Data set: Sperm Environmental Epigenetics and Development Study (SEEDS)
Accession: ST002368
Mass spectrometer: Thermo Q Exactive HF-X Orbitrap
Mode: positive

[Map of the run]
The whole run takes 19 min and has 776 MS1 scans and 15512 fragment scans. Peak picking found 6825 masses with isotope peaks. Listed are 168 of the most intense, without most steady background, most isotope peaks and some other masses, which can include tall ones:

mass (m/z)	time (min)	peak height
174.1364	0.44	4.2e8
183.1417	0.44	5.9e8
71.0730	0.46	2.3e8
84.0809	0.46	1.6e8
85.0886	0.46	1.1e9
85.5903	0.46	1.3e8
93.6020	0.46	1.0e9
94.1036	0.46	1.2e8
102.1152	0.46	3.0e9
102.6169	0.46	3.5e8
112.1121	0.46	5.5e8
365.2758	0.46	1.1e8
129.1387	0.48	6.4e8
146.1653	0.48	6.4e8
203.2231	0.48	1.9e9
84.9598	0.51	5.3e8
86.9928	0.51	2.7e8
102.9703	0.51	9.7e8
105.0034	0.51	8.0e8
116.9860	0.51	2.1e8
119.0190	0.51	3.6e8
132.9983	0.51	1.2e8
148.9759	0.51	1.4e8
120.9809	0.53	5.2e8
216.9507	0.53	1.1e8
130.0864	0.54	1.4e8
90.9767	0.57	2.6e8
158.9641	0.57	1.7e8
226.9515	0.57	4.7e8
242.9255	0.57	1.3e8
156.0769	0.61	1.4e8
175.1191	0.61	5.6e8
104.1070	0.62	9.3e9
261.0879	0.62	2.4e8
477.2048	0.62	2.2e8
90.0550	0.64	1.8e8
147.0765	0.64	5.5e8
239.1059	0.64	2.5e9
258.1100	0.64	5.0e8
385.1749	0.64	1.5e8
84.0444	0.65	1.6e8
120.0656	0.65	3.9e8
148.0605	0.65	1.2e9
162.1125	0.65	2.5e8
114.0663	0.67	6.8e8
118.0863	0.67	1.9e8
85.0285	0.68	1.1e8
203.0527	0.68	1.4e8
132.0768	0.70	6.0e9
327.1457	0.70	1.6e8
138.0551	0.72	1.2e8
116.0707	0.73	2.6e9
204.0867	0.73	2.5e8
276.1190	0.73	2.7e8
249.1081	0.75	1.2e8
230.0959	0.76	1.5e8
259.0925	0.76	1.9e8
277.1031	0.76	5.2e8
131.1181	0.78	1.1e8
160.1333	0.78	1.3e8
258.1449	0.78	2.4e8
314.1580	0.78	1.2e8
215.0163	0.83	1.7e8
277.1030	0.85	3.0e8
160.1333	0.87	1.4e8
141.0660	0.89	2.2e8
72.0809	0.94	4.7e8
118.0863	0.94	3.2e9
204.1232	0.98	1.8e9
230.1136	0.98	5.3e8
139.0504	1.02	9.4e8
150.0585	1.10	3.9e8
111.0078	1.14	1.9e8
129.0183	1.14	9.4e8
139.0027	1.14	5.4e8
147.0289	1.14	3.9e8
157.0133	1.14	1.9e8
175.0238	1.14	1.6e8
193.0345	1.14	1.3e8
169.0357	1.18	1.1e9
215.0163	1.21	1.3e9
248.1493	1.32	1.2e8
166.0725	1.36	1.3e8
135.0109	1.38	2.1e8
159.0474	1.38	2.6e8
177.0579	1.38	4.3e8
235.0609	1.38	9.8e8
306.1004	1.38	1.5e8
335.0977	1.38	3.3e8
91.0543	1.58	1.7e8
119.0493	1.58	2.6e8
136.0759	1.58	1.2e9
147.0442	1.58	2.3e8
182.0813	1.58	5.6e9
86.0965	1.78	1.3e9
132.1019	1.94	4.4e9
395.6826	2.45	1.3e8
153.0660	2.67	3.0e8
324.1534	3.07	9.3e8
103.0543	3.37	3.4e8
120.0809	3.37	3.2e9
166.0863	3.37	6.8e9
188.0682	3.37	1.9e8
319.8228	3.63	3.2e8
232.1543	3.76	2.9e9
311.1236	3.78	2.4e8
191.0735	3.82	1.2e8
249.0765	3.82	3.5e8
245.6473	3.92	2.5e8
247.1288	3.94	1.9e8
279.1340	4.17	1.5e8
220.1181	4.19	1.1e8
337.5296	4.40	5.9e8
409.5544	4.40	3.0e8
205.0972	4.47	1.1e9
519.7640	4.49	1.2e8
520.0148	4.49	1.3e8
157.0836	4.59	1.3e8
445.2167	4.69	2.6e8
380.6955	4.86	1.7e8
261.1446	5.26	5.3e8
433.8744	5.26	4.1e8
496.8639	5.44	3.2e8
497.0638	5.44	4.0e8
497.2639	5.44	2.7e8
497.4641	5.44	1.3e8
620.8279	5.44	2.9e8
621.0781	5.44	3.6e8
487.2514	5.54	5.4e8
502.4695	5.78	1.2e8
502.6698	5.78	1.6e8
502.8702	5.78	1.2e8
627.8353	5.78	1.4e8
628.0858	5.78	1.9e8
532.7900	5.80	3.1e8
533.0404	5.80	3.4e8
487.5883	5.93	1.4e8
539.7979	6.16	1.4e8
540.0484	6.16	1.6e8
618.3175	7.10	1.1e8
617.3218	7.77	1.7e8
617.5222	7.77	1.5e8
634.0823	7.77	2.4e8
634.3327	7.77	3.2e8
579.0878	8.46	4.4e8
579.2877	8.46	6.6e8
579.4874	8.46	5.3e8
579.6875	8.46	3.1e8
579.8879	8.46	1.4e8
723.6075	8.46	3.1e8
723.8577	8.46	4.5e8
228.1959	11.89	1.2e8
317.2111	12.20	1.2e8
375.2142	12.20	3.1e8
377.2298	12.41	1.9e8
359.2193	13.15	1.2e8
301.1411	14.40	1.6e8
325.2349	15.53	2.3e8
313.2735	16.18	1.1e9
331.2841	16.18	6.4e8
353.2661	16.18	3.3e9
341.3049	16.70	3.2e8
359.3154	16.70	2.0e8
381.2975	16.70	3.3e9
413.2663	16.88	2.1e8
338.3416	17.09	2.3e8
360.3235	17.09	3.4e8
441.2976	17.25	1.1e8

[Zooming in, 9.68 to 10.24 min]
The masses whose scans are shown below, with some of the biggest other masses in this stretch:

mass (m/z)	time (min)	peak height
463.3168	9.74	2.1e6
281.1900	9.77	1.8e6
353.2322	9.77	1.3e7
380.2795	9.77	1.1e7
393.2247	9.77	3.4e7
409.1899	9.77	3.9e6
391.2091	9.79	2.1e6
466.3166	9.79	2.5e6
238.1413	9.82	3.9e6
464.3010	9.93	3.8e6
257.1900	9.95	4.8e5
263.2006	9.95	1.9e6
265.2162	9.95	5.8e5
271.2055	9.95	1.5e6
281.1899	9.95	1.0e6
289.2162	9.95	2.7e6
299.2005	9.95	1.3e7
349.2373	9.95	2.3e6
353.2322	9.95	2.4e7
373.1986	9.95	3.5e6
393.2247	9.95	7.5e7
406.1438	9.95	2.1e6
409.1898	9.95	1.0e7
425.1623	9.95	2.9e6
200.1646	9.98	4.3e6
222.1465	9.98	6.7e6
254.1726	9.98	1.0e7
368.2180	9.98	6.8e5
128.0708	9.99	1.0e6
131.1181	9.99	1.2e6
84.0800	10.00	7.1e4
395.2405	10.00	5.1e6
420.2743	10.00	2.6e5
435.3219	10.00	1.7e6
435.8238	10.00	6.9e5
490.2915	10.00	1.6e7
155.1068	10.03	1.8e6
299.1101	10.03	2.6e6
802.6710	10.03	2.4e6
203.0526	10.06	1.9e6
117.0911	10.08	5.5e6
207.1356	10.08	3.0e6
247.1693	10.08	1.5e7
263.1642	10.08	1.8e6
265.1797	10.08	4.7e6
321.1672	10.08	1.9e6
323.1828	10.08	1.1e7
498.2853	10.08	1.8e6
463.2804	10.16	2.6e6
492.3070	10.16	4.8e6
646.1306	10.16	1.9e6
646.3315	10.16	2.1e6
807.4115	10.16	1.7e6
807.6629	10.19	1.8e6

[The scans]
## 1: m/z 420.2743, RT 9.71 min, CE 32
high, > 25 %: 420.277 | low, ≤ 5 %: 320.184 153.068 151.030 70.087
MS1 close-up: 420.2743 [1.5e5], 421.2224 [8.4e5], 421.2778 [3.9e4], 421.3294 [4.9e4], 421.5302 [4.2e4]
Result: Composition C24H38NO5+; not identified further. A better scan would help confirm this.

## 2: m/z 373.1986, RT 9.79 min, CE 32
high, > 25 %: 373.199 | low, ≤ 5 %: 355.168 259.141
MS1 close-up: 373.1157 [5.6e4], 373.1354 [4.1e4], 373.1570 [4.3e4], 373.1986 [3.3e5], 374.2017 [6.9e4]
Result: Composition C20H30NaO5+; not identified further. A better scan would help confirm this.

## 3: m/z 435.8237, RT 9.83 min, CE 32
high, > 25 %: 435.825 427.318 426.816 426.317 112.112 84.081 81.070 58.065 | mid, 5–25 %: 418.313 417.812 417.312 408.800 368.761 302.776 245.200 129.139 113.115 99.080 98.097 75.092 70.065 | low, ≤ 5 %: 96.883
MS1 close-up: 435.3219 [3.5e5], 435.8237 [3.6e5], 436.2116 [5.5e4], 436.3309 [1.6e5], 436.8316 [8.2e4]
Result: By mass alone: 129.139 C7H17N2+, 112.112 C7H14N+, 99.080 C6H11O+, 98.097 C6H12N+, 84.081 C5H10N+, 81.070 C6H9+, 75.092 C3H11N2+, 70.065 C4H8N+, 58.065 C3H8N+. The spectrum may be mixed.

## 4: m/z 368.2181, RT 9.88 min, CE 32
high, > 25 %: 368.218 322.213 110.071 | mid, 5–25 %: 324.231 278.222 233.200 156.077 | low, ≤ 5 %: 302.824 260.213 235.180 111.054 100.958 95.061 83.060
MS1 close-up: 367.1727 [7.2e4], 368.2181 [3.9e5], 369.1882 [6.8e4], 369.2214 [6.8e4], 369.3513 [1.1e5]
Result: C18H30N3O5+; most likely C18H29N3O5 as [M+H]+. No structure assigned. (p = 0.95). Likely class: Carboxylic acids and derivatives.
Structure candidates for C18H29N3O5 [M+H]+, most likely first: O=C(O)CCCCCCCCCCC(=O)NC(Cc1cnc[nH]1)C(=O)O (in silico), p=0.18 | none of these, p=0.82
Peak assignments: 83.060 = C4H7N2+ | 95.061 = C5H7N2+ | 110.071 = C5H8N3+ | 156.077 = C6H10N3O2+ | 235.180 = C14H23N2O+ | 260.213 = C16H26N3+ | 278.222 = C16H28N3O+ | 322.213 = C17H28N3O3+ | 368.218 = precursor

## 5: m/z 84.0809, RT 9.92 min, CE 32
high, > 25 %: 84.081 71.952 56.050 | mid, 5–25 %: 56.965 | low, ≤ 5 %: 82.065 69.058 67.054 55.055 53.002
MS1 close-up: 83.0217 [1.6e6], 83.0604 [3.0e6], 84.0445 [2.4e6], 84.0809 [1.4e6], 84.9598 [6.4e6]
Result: Composition C5H10N+; not identified further. A better scan would help confirm this. The spectrum may be mixed.

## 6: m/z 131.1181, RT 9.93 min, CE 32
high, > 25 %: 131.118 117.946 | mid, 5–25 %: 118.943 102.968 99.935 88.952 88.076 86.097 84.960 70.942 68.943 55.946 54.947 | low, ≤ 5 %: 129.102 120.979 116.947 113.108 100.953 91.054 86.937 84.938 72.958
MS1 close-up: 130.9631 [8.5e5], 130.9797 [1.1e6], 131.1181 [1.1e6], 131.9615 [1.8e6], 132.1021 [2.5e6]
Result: Likely inorganic or metal-containing ion. (p = 0.80) The spectrum may be mixed.

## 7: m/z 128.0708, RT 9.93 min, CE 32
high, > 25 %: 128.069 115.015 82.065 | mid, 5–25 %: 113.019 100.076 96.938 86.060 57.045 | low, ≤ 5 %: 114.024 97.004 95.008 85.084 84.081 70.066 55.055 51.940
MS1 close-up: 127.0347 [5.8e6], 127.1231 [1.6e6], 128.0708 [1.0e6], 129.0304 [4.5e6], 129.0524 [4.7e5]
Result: Composition C6H10NO2+; not identified further.

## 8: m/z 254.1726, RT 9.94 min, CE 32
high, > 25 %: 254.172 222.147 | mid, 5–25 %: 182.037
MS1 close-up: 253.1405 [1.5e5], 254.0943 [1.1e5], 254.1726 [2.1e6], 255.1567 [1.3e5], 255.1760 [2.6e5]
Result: Tentative composition C12H25NNaO3+. A better scan would help confirm this. (p = 0.82).
Peak assignments: 222.147 = C11H21NNaO2+ | 254.172 = precursor

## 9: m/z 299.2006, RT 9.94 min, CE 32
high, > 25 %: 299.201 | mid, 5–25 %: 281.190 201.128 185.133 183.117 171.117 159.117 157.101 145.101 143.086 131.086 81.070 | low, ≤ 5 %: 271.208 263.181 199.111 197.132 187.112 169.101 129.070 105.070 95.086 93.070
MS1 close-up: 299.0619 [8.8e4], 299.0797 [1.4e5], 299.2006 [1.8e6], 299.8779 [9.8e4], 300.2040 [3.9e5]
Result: Composition C20H27O2+; not identified further. (p = 1.00).
Peak assignments: 81.070 = C6H9+ | 93.070 = C7H9+ | 95.086 = C7H11+ | 105.070 = C8H9+ | 129.070 = C10H9+ | 131.086 = C10H11+ | 143.086 = C11H11+ | 145.101 = C11H13+ | 157.101 = C12H13+ | 159.117 = C12H15+ | 169.101 = C13H13+ | 171.117 = C13H15+ | 183.117 = C14H15+ | 185.133 = C14H17+ | 187.112 = C13H15O+ | 197.132 = C15H17+ | 199.111 = C14H15O+ | 201.128 = C14H17O+ | 263.181 = C20H23+ | 281.190 = C20H25O+ | 299.201 = precursor

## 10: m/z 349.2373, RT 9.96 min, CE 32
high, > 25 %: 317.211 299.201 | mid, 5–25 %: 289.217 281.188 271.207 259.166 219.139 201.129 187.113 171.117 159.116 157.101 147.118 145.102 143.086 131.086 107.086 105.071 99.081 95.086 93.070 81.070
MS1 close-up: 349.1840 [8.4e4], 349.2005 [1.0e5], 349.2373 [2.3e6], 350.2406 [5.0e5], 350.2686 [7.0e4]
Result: Composition C21H33O4+; not identified further. (p = 1.00).
Peak assignments: 81.070 = C6H9+ | 93.070 = C7H9+ | 95.086 = C7H11+ | 99.081 = C6H11O+ | 105.071 = C8H9+ | 107.086 = C8H11+ | 131.086 = C10H11+ | 143.086 = C11H11+ | 145.102 = C11H13+ | 147.118 = C11H15+ | 157.101 = C12H13+ | 159.116 = C12H15+ | 171.117 = C13H15+ | 187.113 = C13H15O+ | 201.129 = C14H17O+ | 219.139 = C14H19O2+ | 289.217 = C19H29O2+ | 299.201 = C20H27O2+ | 317.211 = C20H29O3+

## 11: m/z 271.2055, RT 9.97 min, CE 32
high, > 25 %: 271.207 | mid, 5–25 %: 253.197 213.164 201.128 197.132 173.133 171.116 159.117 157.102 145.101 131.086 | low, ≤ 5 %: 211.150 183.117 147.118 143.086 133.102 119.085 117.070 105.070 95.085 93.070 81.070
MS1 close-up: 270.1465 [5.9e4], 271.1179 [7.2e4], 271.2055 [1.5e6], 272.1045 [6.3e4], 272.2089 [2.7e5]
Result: Composition C19H27O+; not identified further. (p = 1.00). Likely class: Steroids and steroid derivatives.
Peak assignments: 81.070 = C6H9+ | 93.070 = C7H9+ | 95.085 = C7H11+ | 105.070 = C8H9+ | 117.070 = C9H9+ | 119.085 = C9H11+ | 131.086 = C10H11+ | 133.102 = C10H13+ | 143.086 = C11H11+ | 145.101 = C11H13+ | 147.118 = C11H15+ | 157.102 = C12H13+ | 159.117 = C12H15+ | 171.116 = C13H15+ | 173.133 = C13H17+ | 183.117 = C14H15+ | 197.132 = C15H17+ | 201.128 = C14H17O+ | 213.164 = C16H21+ | 271.207 = precursor

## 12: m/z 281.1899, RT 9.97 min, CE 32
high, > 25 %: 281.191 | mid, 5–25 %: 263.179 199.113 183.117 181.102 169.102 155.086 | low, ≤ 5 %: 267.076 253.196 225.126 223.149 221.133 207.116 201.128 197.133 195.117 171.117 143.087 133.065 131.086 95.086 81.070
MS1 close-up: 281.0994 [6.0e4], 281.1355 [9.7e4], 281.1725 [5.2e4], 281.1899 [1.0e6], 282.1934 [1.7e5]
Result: Composition C20H25O+; not identified further. (p = 0.99).
Peak assignments: 81.070 = C6H9+ | 95.086 = C7H11+ | 131.086 = C10H11+ | 133.065 = C9H9O+ | 155.086 = C12H11+ | 169.102 = C13H13+ | 171.117 = C13H15+ | 181.102 = C14H13+ | 183.117 = C14H15+ | 195.117 = C15H15+ | 197.133 = C15H17+ | 201.128 = C14H17O+ | 207.116 = C16H15+ | 221.133 = C17H17+ | 223.149 = C17H19+ | 253.196 = C19H25+ | 263.179 = C20H23+ | 281.191 = precursor

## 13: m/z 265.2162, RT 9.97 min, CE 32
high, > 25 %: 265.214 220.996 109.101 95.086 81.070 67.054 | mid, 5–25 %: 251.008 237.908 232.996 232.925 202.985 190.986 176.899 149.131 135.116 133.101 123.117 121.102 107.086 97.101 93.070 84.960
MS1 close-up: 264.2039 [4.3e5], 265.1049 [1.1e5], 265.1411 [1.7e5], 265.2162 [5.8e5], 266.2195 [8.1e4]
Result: Ranked ion formulas (unconfirmed): C17H29O2+, score 0.57. Under C17H29O2+: assigned ions: 133.101 C10H13+, 123.117 C9H15+, 121.102 C9H13+, 109.101 C8H13+, 107.086 C8H11+, 97.101 C7H13+, 95.086 C7H11+, 93.070 C7H9+, 81.070 C6H9+, 67.054 C5H7+.

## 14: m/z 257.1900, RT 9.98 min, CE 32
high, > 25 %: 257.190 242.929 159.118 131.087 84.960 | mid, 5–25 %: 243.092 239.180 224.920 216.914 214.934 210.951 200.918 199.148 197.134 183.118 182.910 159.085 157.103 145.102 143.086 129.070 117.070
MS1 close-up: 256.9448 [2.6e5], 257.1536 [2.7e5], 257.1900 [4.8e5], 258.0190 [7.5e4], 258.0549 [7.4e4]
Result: Composition C18H25O+; not identified further. Another ion of the same compound would help confirm this. The spectrum may be mixed.

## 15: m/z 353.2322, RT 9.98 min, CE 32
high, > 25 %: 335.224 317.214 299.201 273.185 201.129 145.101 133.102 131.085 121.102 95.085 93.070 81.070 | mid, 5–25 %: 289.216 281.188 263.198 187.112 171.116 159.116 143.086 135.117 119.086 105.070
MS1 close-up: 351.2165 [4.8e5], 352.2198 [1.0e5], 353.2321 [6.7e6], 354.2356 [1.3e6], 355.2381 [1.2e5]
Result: Composition C20H33O5+; not identified further. (p = 1.00).
Peak assignments: 81.070 = C6H9+ | 93.070 = C7H9+ | 95.085 = C7H11+ | 105.070 = C8H9+ | 119.086 = C9H11+ | 121.102 = C9H13+ | 131.085 = C10H11+ | 133.102 = C10H13+ | 135.117 = C10H15+ | 143.086 = C11H11+ | 145.101 = C11H13+ | 159.116 = C12H15+ | 171.116 = C13H15+ | 187.112 = C13H15O+ | 273.185 = C18H25O2+ | 289.216 = C19H29O2+ | 299.201 = C20H27O2+

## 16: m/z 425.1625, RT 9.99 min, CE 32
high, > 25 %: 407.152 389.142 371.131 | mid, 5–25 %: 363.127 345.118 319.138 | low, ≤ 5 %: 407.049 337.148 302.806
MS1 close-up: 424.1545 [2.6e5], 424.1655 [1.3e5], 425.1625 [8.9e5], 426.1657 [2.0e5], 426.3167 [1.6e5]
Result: Losses from the precursor: H2O to 407.152, 2 H2O to 389.142, 3 H2O to 371.131. Ranked ion formulas (unconfirmed): C15H30NaO12+, score 0.23.

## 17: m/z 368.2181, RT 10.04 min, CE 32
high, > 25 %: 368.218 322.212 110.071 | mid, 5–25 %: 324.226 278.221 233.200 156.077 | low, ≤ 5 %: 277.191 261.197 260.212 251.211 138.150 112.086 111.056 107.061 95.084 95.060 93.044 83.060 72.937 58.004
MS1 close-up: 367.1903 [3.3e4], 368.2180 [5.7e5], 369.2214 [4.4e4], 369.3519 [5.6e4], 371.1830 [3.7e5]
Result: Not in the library, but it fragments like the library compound (CCCCCCCC(C)NC(Cc1cnc[nH]1)C(=O)O) offset by +86.0004 = +C3H2O3. So [M+H]+ of C18H29N3O5. The scaffold is a hypothesis.
Peak assignments: 83.060 = C4H7N2+ | 95.060 = C5H7N2+ | 110.071 = C5H8N3+ | 112.086 = C5H10N3+ | 156.077 = C6H10N3O2+ | 322.212 = C17H28N3O3+ | 368.218 = precursor

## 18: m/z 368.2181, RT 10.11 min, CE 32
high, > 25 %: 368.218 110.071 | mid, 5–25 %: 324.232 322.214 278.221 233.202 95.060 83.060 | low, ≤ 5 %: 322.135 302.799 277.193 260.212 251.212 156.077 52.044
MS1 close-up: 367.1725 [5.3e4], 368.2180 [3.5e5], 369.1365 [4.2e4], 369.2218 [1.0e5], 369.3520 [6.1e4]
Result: C18H30N3O5+; most likely C18H29N3O5 as [M+H]+. No structure assigned. (p = 0.95). Likely class: Carboxylic acids and derivatives.
Structure candidates for C18H29N3O5 [M+H]+, most likely first: O=C(O)CCCCCCCCCCC(=O)NC(Cc1cnc[nH]1)C(=O)O (in silico), p=0.18 | none of these, p=0.82
Peak assignments: 83.060 = C4H7N2+ | 95.060 = C5H7N2+ | 110.071 = C5H8N3+ | 156.077 = C6H10N3O2+ | 233.202 = C15H25N2+ | 251.212 = C15H27N2O+ | 260.212 = C16H26N3+ | 322.214 = C17H28N3O3+ | 368.218 = precursor

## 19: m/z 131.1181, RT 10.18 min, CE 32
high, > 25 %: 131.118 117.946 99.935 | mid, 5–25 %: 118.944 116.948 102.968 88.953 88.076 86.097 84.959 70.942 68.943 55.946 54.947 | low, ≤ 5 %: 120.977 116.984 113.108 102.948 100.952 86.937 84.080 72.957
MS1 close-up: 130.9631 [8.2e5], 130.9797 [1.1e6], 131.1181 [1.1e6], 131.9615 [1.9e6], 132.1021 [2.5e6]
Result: Likely inorganic or metal-containing ion. (p = 0.80) The spectrum may be mixed.

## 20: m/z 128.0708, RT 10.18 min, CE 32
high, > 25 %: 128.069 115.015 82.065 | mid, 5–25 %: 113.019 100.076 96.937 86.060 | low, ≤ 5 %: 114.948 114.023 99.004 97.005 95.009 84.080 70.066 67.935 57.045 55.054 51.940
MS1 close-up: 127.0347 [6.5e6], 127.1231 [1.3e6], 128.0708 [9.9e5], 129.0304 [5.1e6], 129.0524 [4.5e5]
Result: Composition C6H10NO2+; not identified further.

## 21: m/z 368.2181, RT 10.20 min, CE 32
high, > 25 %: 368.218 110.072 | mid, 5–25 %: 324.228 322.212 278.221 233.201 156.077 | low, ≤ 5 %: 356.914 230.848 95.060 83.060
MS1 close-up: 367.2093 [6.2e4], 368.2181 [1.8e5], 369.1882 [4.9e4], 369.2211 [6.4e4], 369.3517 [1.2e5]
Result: Composition C18H30N3O5+; not identified further. (p = 0.95). Likely class: Carboxylic acids and derivatives.
Peak assignments: 83.060 = C4H7N2+ | 95.060 = C5H7N2+ | 110.072 = C5H8N3+ | 156.077 = C6H10N3O2+ | 233.201 = C15H25N2+ | 322.212 = C17H28N3O3+ | 324.228 = C17H30N3O3+ | 368.218 = precursor

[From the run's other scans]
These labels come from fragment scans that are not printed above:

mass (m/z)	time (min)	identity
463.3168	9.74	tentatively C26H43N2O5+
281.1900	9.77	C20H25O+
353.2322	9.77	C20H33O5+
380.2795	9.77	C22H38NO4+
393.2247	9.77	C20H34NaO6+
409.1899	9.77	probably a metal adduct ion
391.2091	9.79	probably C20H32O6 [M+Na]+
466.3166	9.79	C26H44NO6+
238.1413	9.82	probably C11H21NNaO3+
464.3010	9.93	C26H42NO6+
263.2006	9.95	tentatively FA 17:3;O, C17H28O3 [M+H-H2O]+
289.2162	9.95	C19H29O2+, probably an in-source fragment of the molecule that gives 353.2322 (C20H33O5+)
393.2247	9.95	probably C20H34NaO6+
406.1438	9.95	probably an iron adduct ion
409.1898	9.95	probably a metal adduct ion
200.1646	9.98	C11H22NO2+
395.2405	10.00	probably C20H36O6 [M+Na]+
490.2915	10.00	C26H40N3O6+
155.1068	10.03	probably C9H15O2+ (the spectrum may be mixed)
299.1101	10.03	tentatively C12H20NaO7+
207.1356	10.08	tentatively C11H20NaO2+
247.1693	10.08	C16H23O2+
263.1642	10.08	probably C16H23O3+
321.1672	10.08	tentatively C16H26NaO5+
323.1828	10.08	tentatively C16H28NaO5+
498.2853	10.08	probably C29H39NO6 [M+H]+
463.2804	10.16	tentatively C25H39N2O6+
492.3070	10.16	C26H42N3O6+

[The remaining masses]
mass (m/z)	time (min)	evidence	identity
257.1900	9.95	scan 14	probably C18H25O+ (the spectrum may be mixed)
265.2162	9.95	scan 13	unassigned
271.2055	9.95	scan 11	C19H27O+
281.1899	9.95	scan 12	C20H25O+
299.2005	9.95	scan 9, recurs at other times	C20H27O2+ (perhaps background, or a peak's tail)
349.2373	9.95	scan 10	C21H33O4+
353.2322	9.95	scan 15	C20H33O5+
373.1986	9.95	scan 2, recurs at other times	probably C20H30NaO5+ (perhaps background, or a peak's tail)
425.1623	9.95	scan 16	unassigned
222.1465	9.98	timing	probably an in-source fragment of the molecule that gives 254.1726 (tentatively C12H25NNaO3+)
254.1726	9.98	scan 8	tentatively C12H25NNaO3+
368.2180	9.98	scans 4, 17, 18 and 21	probably C18H29N3O5 [M+H]+
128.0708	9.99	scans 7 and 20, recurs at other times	probably C6H10NO2+ (perhaps background, or a peak's tail)
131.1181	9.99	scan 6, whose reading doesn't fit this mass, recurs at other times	unassigned (perhaps background, or a peak's tail)
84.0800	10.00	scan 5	probably C5H10N+ (the spectrum may be mixed)
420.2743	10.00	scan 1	probably C24H38NO5+
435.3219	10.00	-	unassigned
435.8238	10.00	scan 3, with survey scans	probably an isotope peak of 435.3219
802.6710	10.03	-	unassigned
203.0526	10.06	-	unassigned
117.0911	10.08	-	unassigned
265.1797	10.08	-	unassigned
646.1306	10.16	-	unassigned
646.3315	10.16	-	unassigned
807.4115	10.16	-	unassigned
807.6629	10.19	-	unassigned